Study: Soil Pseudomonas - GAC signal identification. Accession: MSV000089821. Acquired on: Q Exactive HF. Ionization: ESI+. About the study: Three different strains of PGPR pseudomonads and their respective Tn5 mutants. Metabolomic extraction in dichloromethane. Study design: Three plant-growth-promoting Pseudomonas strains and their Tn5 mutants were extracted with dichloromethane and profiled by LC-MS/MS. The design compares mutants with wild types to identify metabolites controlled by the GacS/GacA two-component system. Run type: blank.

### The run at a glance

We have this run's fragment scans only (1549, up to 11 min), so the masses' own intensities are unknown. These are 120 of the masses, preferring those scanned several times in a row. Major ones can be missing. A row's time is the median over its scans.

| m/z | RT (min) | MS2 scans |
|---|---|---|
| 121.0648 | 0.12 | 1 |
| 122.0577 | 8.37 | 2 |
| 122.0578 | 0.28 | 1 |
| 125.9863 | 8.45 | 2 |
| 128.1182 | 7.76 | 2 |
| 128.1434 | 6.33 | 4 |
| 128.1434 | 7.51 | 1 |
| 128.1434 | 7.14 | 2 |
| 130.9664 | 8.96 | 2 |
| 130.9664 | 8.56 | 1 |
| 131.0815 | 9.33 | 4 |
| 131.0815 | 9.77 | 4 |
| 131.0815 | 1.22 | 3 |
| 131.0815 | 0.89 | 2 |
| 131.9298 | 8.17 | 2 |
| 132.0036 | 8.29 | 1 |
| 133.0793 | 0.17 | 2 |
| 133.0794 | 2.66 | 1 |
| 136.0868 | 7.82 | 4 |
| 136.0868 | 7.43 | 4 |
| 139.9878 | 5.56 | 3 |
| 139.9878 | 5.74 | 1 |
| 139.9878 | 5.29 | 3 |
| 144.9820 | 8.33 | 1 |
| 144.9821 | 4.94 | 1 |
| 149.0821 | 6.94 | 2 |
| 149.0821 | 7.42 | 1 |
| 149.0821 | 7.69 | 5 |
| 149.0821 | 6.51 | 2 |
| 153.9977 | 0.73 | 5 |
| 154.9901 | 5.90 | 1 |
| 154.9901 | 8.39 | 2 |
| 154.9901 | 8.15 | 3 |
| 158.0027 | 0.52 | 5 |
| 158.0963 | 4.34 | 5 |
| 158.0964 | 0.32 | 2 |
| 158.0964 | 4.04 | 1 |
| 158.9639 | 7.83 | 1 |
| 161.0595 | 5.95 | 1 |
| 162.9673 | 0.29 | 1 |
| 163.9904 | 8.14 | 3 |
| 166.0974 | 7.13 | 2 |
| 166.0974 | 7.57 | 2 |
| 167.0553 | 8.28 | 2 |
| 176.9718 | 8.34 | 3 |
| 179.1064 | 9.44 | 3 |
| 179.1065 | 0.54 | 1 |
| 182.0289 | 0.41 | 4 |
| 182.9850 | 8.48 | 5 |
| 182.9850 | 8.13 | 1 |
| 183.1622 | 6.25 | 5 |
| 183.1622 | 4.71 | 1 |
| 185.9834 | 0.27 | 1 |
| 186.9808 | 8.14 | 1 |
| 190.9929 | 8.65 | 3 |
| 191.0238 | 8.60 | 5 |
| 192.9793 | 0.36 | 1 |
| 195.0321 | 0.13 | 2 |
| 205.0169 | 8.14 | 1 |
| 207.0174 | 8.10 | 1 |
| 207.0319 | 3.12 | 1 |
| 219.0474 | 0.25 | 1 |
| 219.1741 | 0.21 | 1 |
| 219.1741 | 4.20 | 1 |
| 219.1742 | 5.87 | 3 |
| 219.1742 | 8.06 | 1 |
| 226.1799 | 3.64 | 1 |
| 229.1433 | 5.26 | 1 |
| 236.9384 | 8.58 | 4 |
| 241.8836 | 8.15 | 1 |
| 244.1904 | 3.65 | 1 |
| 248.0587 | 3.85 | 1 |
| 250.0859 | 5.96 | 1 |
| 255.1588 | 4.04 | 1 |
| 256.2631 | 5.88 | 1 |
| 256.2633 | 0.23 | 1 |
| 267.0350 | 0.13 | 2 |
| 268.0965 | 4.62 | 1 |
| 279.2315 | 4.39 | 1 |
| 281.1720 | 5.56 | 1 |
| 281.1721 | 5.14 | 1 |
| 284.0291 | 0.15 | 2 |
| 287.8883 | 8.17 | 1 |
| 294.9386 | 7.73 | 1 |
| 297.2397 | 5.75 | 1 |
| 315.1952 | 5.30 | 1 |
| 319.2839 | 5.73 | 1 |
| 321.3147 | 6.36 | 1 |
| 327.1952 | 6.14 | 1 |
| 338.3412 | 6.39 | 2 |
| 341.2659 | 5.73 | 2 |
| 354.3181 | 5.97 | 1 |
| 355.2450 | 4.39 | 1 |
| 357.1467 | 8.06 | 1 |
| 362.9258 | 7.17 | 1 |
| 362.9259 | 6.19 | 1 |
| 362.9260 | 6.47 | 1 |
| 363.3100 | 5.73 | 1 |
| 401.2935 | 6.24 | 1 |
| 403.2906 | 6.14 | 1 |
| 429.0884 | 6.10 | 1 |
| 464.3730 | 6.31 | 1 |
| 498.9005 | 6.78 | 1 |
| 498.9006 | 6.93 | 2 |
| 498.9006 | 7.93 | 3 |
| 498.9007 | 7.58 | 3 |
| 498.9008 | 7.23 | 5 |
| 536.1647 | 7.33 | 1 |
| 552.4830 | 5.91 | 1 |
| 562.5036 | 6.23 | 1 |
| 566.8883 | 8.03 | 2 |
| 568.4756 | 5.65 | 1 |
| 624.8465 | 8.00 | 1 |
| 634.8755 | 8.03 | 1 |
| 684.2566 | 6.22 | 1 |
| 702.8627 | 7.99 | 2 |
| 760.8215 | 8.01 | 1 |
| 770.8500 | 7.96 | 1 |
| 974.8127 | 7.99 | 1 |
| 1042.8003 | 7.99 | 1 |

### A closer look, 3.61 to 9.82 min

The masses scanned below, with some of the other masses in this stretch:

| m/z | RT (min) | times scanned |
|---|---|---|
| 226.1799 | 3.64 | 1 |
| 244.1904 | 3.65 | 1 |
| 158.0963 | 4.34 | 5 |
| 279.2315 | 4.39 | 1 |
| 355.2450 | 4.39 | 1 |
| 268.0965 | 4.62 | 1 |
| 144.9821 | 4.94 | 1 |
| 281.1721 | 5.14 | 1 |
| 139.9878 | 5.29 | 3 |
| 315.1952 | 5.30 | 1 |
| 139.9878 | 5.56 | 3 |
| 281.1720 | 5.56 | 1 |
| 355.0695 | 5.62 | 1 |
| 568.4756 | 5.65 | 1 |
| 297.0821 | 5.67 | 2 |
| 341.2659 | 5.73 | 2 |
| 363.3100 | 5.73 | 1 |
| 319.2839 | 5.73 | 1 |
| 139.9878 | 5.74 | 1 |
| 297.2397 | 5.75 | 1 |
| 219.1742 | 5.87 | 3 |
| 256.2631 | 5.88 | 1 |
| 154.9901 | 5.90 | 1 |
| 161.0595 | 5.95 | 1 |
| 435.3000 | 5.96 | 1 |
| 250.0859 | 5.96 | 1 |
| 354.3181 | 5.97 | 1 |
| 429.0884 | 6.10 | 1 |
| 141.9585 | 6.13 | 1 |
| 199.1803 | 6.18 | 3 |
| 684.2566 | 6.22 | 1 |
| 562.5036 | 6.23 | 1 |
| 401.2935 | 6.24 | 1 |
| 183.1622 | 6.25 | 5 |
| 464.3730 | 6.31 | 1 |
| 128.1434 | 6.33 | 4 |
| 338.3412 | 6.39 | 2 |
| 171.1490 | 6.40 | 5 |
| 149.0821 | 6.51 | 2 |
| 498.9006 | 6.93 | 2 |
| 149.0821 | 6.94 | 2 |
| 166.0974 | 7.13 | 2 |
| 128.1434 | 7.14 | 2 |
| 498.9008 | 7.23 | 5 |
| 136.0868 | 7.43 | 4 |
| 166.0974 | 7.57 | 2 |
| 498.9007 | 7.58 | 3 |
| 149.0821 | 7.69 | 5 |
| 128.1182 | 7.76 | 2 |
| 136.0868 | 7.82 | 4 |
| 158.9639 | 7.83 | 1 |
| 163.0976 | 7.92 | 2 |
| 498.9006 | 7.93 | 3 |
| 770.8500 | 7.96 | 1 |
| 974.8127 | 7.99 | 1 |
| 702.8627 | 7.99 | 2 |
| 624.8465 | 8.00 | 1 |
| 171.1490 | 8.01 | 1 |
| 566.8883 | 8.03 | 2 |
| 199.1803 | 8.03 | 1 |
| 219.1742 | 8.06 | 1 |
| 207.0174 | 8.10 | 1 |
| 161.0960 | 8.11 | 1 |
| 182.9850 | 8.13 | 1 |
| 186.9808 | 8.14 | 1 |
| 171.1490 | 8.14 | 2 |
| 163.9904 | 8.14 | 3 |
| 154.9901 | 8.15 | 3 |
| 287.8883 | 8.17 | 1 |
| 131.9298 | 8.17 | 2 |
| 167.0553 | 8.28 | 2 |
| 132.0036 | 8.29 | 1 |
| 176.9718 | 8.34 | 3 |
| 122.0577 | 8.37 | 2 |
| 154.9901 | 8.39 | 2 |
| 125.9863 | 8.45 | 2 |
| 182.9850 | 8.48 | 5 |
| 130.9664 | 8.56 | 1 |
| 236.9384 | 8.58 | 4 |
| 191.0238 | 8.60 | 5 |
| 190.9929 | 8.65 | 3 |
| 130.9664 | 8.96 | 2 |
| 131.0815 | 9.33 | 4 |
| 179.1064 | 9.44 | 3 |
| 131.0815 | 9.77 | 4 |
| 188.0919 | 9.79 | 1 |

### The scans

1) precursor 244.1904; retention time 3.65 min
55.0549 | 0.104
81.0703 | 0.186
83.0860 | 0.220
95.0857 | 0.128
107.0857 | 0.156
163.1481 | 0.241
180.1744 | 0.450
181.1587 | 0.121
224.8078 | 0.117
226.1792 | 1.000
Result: Likely formula C13H25NO3 ([M+H]+, ion C13H26NO3+). (p = 0.95). Class: Fatty Acyls.
Peak assignments: 55.0549 = C4H7+; 81.0703 = C6H9+; 83.0860 = C6H11+; 95.0857 = C7H11+; 107.0857 = C8H11+; 163.1481 = C12H19+; 180.1744 = C12H22N+ (CH2O2 + H2O lost); 181.1587 = C12H21O+ (CH5NO2 lost)
Ranked candidates for C13H25NO3 [M+H]+: 13-amino-13-oxotridecanoic acid, NC(=O)CCCCCCCCCCCC(=O)O (in silico): 21%; other: 79%

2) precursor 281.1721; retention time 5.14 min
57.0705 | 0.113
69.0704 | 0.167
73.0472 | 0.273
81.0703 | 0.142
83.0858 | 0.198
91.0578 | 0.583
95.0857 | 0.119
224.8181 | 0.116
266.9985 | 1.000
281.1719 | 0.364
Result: Best ion formula, uncertain: C14H26NaO4+. Much of the strong signal is not assigned to this ion.

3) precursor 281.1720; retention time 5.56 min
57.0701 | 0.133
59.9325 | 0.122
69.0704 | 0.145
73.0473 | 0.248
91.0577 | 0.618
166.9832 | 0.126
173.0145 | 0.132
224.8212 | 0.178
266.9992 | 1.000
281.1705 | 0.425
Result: Reads as siloxane background ion. (p = 0.95)

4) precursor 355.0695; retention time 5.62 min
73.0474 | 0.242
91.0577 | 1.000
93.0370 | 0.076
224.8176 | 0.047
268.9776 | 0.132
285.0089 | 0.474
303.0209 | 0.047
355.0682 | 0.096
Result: Reads as siloxane background ion. (p = 0.95)

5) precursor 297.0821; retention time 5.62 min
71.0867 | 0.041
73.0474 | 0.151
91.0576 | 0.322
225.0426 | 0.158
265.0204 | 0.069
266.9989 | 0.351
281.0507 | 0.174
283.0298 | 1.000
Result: Reads as iron adduct ion (FeC10H25O4S+). (p = 0.68)

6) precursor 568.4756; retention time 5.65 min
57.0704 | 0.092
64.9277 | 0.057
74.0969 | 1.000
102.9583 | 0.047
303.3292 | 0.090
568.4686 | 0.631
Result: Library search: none. Formula: undetermined. Low-mass fragments fit 74.0969 C4H12N+, 57.0704 C4H9+.

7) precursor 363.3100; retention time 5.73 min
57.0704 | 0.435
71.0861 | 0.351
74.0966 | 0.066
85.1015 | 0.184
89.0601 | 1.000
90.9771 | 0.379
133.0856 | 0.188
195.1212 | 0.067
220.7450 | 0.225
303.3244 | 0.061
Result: [M+H]+ of C20H42O5; a weak lead is 3,6,9,12-Tetraoxatetracosan-1-ol, CCCCCCCCCCCCOCCOCCOCCOCCO or something close to it. (p = 0.58). Class: Organooxygen compounds.
Peak assignments: 57.0704 = C4H9+; 71.0861 = C5H11+; 85.1015 = C6H13+

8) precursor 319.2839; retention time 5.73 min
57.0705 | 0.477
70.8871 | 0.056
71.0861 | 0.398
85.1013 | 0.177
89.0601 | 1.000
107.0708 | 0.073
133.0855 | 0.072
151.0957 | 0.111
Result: C18H38O4, seen as [M+H]+. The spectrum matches Triethylene Glycol Monododecyl Ether, CCCCCCCCCCCCOCCOCCOCCO (MSI level 2). Branching and double-bond position are not determined by this spectrum.
Peak assignments: 57.0705 = C4H9+; 71.0861 = C5H11+; 85.1013 = C6H13+; 107.0708 = C4H11O3+; 151.0957 = C6H15O4+

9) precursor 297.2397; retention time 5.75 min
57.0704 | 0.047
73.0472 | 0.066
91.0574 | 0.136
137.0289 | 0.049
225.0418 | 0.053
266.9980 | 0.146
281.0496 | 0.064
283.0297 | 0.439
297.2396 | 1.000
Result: Reads as siloxane background ion. (p = 0.95)

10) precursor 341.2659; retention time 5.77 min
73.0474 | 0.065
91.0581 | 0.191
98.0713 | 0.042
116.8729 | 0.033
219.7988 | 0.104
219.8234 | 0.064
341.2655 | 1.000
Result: Appears at about the same time as scan 8, and the two masses fit one molecule, C18H38O4, as [M+H]+ there and [M+Na]+ here. That would make the ion C18H38NaO4+.

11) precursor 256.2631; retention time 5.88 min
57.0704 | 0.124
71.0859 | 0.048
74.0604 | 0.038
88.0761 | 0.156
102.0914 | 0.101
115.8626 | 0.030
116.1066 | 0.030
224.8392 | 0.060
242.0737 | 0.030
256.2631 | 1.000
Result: [M+H]+ of C16H33NO; a weak lead is Palmitamide, CCCCCCCCCCCCCCCC(N)=O or something close to it. (p = 0.68).
Peak assignments: 57.0704 = C4H9+; 71.0859 = C5H11+; 74.0604 = C3H8NO+; 88.0761 = C4H10NO+; 102.0914 = C5H12NO+; 116.1066 = C6H14NO+; 256.2631 = C16H34NO+ (precursor)

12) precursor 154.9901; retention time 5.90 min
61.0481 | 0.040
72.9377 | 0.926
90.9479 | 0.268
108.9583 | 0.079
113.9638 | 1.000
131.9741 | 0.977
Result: Reads as inorganic or metal-containing ion. (p = 0.80)

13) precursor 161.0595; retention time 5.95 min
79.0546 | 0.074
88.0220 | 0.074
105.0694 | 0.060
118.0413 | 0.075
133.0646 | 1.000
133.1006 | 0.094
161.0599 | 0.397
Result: Likely formula C10H10O3 ([M+H-H2O]+, ion C10H9O2+). (p = 0.80).
Peak assignments: 79.0546 = C6H7+ (C4H2O2 lost); 105.0694 = C8H9+ (C2O2 lost); 133.0646 = C9H9O+ (CO lost); 161.0599 = C10H9O2+ (precursor)
Ranked candidates for C10H10O3 [M+H-H2O]+: 3-Methoxycinnamic acid, COc1cccc(C=CC(=O)O)c1: 10%; other: 90%

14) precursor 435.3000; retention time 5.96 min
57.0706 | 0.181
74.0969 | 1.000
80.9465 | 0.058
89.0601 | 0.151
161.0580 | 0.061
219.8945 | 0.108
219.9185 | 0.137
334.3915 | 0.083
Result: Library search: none. Ranked ion formulas (unconfirmed): C28H39N2O2+ 0.56. Top candidate: [M+H]+ of C28H38N2O2. Under C28H39N2O2+: peaks explained: 74.0969 C4H12N+, 57.0706 C4H9+.

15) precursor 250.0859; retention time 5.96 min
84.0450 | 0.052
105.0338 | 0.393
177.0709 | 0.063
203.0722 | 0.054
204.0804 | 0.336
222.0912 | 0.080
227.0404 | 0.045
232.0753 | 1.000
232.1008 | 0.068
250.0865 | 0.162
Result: Tentatively 2-Cyano-3,3-diphenylacrylic acid, N#CC(C(=O)O)=C(c1ccccc1)c1ccccc1 (C16H11NO2, [M+H]+). (p = 0.67).
Peak assignments: 84.0450 = C4H6NO+; 105.0338 = C7H5O+; 177.0709 = C14H9+ (C2H3NO2 lost); 204.0804 = C15H10N+ (CH2O2 lost); 222.0912 = C15H12NO+ (CO lost); 232.0753 = C16H10NO+ (H2O lost); 250.0865 = C16H12NO2+ (precursor)
Ranked candidates for C16H11NO2 [M+H]+: 2-Cyano-3,3-diphenylacrylic acid, N#CC(C(=O)O)=C(c1ccccc1)c1ccccc1: 67%; other: 33%

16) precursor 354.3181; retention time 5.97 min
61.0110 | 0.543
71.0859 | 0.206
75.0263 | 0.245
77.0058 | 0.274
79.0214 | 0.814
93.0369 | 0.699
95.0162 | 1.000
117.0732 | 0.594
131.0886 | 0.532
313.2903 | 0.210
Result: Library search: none. Formula: undetermined. Low-mass fragments fit 71.0859 C5H11+.

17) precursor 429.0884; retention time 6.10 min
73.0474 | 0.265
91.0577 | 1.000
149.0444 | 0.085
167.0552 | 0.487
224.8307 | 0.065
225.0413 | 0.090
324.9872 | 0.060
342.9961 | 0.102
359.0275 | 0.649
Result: Reads as siloxane background ion. (p = 0.95)

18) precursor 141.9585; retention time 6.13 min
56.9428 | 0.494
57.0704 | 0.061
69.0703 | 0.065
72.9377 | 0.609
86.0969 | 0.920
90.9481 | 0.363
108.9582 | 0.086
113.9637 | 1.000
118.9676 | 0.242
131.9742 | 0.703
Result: Reads as inorganic or metal-containing ion. (p = 0.80)

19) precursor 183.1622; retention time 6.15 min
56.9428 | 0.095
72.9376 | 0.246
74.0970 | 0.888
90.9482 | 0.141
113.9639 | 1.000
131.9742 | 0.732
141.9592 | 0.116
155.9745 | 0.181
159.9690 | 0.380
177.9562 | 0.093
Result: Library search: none. Formula: undetermined. Low-mass fragments fit 74.0970 C4H12N+.

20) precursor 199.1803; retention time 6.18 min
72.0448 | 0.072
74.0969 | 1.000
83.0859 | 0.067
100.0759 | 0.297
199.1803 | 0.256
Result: Likely formula C11H22N2O ([M+H]+, ion C11H23N2O+). (p = 0.96).
Peak assignments: 72.0448 = C3H6NO+; 74.0969 = C4H12N+; 83.0859 = C6H11+; 100.0759 = C5H10NO+ (C6H13N lost); 199.1803 = C11H23N2O+ (precursor)
Ranked candidates for C11H22N2O [M+H]+: 3-cyclohexyl-1,1-diethylurea, CCN(CC)C(=O)NC1CCCCC1: 20%; other: 80%

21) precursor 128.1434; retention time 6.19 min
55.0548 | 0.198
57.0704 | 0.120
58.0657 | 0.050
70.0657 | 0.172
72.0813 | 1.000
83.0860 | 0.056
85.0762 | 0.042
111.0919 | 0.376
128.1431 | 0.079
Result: Likely formula C8H17N ([M+H]+, ion C8H18N+). (p = 0.93). Class: Organonitrogen compounds.
Peak assignments: 55.0548 = C4H7+ (C4H11N lost); 57.0704 = C4H9+ (C4H9N lost); 58.0657 = C3H8N+ (C5H10 lost); 70.0657 = C4H8N+ (C4H10 lost); 72.0813 = C4H10N+ (C4H8 lost); 83.0860 = C6H11+ (C2H7N lost); 128.1431 = C8H18N+ (precursor)

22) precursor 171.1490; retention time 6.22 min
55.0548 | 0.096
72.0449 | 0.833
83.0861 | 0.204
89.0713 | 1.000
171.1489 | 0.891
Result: Likely formula C9H18N2O ([M+H]+, ion C9H19N2O+). (p = 0.90).
Peak assignments: 55.0548 = C4H7+; 72.0449 = C3H6NO+ (C6H13N lost); 83.0861 = C6H11+ (C3H8N2O lost); 89.0713 = C3H9N2O+ (C6H10 lost); 171.1489 = C9H19N2O+ (precursor)
Ranked candidates for C9H18N2O [M+H]+: 3-Cyclohexyl-1,1-dimethylurea, CN(C)C(=O)NC1CCCCC1: 28%; other: 72%

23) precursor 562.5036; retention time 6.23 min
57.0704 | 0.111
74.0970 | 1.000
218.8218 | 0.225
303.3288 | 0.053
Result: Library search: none. Ranked ion formulas (unconfirmed): C32H68NO6+ 0.49. Low-mass fragments fit 74.0970 C4H12N+, 57.0704 C4H9+.

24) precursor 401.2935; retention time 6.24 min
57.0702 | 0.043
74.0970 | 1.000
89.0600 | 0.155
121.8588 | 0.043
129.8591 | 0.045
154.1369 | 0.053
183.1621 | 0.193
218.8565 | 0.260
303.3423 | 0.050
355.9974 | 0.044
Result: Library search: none. Formula: undetermined. Low-mass fragments fit 89.0600 C4H9O2+, 74.0970 C4H12N+. Often a marker: 89.0600 (polyethylene glycol unit); isomers are possible.

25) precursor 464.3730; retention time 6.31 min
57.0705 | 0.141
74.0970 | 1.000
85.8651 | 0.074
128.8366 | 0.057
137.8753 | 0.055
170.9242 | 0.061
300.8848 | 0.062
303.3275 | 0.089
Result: Best ion formula, uncertain: C28H50NO4+. (p = 0.88).
Peak assignments: 57.0705 = C4H9+; 74.0970 = C4H12N+

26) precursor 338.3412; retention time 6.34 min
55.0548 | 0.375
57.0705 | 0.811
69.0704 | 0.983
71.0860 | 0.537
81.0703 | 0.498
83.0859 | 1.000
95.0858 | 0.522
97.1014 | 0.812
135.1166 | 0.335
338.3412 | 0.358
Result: Likely formula C22H43NO ([M+H]+, ion C22H44NO+). (p = 0.94).
Peak assignments: 55.0548 = C4H7+; 57.0705 = C4H9+; 69.0704 = C5H9+; 71.0860 = C5H11+; 81.0703 = C6H9+; 83.0859 = C6H11+; 95.0858 = C7H11+; 97.1014 = C7H13+; 135.1166 = C10H15+; 338.3412 = C22H44NO+ (precursor)

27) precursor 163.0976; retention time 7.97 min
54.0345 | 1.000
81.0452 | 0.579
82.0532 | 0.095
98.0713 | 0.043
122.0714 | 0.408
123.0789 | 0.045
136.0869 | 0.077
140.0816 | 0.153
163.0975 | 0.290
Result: Ion formula C8H11N4+; adduct and structure open. (p = 1.00).
Peak assignments: 54.0345 = C3H4N+; 81.0452 = C4H5N2+ (C4H6N2 lost); 98.0713 = C4H8N3+ (C4H3N lost); 122.0714 = C6H8N3+ (C2H3N lost); 136.0869 = C7H10N3+ (HCN lost); 163.0975 = C8H11N4+ (precursor)

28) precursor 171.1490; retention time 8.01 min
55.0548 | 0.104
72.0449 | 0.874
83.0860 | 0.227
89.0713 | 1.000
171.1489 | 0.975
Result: Likely formula C9H18N2O ([M+H]+, ion C9H19N2O+). (p = 0.91).
Peak assignments: 55.0548 = C4H7+; 72.0449 = C3H6NO+ (C6H13N lost); 83.0860 = C6H11+ (C3H8N2O lost); 89.0713 = C3H9N2O+ (C6H10 lost); 171.1489 = C9H19N2O+ (precursor)
Ranked candidates for C9H18N2O [M+H]+: 3-Cyclohexyl-1,1-dimethylurea, CN(C)C(=O)NC1CCCCC1: 28%; other: 72%

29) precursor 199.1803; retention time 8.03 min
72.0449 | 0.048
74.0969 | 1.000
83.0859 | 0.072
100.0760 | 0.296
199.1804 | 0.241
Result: Likely formula C11H22N2O ([M+H]+, ion C11H23N2O+). (p = 0.96).
Peak assignments: 72.0449 = C3H6NO+; 74.0969 = C4H12N+; 83.0859 = C6H11+; 100.0760 = C5H10NO+ (C6H13N lost); 199.1804 = C11H23N2O+ (precursor)
Ranked candidates for C11H22N2O [M+H]+: 3-cyclohexyl-1,1-diethylurea, CCN(CC)C(=O)NC1CCCCC1: 20%; other: 80%

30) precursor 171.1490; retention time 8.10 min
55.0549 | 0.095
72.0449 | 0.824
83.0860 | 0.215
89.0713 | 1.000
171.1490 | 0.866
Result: Likely formula C9H18N2O ([M+H]+, ion C9H19N2O+). (p = 0.91).
Peak assignments: 55.0549 = C4H7+; 72.0449 = C3H6NO+ (C6H13N lost); 83.0860 = C6H11+ (C3H8N2O lost); 89.0713 = C3H9N2O+ (C6H10 lost); 171.1490 = C9H19N2O+ (precursor)
Ranked candidates for C9H18N2O [M+H]+: 3-Cyclohexyl-1,1-dimethylurea, CN(C)C(=O)NC1CCCCC1: 28%; other: 72%

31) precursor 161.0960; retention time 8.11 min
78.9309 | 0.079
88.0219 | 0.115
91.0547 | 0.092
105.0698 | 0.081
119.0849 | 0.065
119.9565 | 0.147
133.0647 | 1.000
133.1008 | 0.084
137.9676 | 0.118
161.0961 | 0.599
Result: Ion formula C11H13O+; adduct and structure open. (p = 1.00).
Peak assignments: 91.0547 = C7H7+ (C4H6O lost); 105.0698 = C8H9+ (C3H4O lost); 119.0849 = C9H11+ (C2H2O lost); 133.0647 = C9H9O+ (C2H4 lost); 133.1008 = C10H13+ (CO lost); 161.0961 = C11H13O+ (precursor)
Ranked candidates for C11H14O2 [M+H-H2O]+: Ethyl 3-phenylpropionate, CCOC(=O)CCc1ccccc1: 15%; 1-[4-(1-hydroxypropyl)phenyl]ethanone, CCC(O)c1ccc(C(C)=O)cc1: 5%; 3-(4-ethylphenyl)propanoic Acid, CCc1ccc(CCC(=O)O)cc1: 3%; other: 77%

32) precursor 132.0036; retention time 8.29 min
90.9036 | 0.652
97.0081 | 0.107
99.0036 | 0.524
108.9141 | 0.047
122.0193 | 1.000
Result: Reads as magnesium adduct ion (MgC4H5O2Na+). (p = 0.51)

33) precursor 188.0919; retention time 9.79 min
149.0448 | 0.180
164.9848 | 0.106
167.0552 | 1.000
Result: Reads as siloxane background ion. (p = 0.95)

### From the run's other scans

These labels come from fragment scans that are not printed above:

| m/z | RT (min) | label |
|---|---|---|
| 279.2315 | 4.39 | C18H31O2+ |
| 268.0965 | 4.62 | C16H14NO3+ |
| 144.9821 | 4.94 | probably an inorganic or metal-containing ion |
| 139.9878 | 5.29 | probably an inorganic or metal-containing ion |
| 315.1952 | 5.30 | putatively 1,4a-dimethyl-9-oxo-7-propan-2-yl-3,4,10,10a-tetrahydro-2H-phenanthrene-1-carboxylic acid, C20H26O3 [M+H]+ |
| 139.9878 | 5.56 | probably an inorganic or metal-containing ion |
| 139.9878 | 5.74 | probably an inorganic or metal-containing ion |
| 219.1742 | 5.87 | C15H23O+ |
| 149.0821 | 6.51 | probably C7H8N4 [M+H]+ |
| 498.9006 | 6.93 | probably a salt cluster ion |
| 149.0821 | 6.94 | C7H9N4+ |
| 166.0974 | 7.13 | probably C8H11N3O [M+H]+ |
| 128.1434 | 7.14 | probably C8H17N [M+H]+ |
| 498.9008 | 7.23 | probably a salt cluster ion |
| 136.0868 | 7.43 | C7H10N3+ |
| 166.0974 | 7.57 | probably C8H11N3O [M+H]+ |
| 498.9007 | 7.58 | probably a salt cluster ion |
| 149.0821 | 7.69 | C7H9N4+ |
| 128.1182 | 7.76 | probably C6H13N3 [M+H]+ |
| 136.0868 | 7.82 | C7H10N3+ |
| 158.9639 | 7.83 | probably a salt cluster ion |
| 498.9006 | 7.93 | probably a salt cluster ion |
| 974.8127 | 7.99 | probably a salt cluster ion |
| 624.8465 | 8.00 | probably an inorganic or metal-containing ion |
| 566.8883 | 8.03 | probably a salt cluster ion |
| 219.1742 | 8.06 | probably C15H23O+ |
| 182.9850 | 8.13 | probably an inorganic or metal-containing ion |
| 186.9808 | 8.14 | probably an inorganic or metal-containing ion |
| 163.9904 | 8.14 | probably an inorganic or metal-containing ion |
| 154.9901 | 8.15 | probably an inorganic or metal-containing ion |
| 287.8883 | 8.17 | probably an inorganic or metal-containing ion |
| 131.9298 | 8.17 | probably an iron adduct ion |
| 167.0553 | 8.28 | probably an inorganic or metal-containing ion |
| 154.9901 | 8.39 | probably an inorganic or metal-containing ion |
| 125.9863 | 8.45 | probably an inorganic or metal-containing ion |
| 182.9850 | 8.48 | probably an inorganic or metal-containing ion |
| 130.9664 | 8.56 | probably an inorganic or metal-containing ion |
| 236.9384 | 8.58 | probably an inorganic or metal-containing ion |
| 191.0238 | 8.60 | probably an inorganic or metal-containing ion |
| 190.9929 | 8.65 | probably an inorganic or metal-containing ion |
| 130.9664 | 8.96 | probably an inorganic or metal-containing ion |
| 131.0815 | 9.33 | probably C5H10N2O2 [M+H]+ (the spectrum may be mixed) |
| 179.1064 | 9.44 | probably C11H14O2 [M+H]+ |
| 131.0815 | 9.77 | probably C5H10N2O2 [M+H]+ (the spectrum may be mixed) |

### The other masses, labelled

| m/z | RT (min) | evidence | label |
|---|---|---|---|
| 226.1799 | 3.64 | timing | probably [M+H-H2O]+ of the molecule that gives 244.1904 (C13H25NO3) |
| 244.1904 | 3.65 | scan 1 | probably C13H25NO3 [M+H]+ |
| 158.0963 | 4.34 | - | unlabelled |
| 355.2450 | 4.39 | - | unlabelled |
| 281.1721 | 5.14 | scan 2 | tentatively C14H26NaO4+ (the spectrum may be mixed) |
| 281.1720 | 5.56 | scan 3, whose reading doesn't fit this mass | unlabelled |
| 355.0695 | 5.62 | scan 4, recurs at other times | probably a siloxane background ion (perhaps background, or a peak's tail) |
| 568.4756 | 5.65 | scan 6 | unlabelled |
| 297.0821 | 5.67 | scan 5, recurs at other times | probably an iron adduct ion (perhaps background, or a peak's tail) |
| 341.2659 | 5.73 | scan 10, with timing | probably [M+Na]+ of the molecule that gives 319.2839 (putatively Triethylene Glycol Monododecyl Ether or an isomer), usually a lab contaminant |
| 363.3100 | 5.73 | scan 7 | tentatively 3,6,9,12-Tetraoxatetracosan-1-ol or an isomer, C20H42O5 [M+H]+, usually a lab contaminant |
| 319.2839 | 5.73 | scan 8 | putatively Triethylene Glycol Monododecyl Ether or an isomer, C18H38O4 [M+H]+, usually a lab contaminant |
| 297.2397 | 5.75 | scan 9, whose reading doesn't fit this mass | unlabelled |
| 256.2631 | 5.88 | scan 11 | tentatively Palmitamide or an isomer, C16H33NO [M+H]+, usually a lab contaminant |
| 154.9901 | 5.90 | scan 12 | probably an inorganic or metal-containing ion |
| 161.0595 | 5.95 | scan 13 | probably C10H10O3 [M+H-H2O]+ |
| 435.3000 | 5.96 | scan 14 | unlabelled |
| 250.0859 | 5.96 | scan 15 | tentatively 2-Cyano-3,3-diphenylacrylic acid, C16H11NO2 [M+H]+ |
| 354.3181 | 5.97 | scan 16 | unlabelled |
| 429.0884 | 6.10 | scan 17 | probably a siloxane background ion |
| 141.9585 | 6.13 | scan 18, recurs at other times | probably an inorganic or metal-containing ion (perhaps background, or a peak's tail) |
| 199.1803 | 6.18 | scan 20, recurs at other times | probably C11H22N2O [M+H]+ (perhaps background, or a peak's tail) |
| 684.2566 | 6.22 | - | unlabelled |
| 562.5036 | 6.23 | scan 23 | unlabelled |
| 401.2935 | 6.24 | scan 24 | unlabelled |
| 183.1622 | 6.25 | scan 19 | unlabelled |
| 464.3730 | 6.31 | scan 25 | tentatively C28H50NO4+ |
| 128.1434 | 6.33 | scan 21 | probably C8H17N [M+H]+ |
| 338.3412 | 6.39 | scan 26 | probably C22H43NO [M+H]+ |
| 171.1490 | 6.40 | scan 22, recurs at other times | probably C9H18N2O [M+H]+ (perhaps background, or a peak's tail) |
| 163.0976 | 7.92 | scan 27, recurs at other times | C8H11N4+ (perhaps background, or a peak's tail) |
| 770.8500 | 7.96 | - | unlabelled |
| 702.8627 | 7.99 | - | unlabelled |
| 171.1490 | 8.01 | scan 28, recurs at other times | probably C9H18N2O [M+H]+ (perhaps background, or a peak's tail) |
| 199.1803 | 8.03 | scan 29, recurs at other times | probably C11H22N2O [M+H]+ (perhaps background, or a peak's tail) |
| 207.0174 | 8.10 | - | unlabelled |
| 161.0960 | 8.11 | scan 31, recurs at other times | C11H13O+ (perhaps background, or a peak's tail) |
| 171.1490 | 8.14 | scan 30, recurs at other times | probably C9H18N2O [M+H]+ (perhaps background, or a peak's tail) |
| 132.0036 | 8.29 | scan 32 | probably a magnesium adduct ion |
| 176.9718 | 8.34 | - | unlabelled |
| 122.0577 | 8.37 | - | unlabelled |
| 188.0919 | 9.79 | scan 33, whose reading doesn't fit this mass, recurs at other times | unlabelled (perhaps background, or a peak's tail) |

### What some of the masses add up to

- At 3.65 min, 2 masses probably come from one molecule, C13H25NO3: 244.1904 [M+H]+ and 226.1799 [M+H-H2O]+.
- At 5.73 min, 2 masses probably come from one molecule, putatively Triethylene Glycol Monododecyl Ether or an isomer (C18H38O4), usually a lab contaminant: 319.2839 [M+H]+ and 341.2659 [M+Na]+.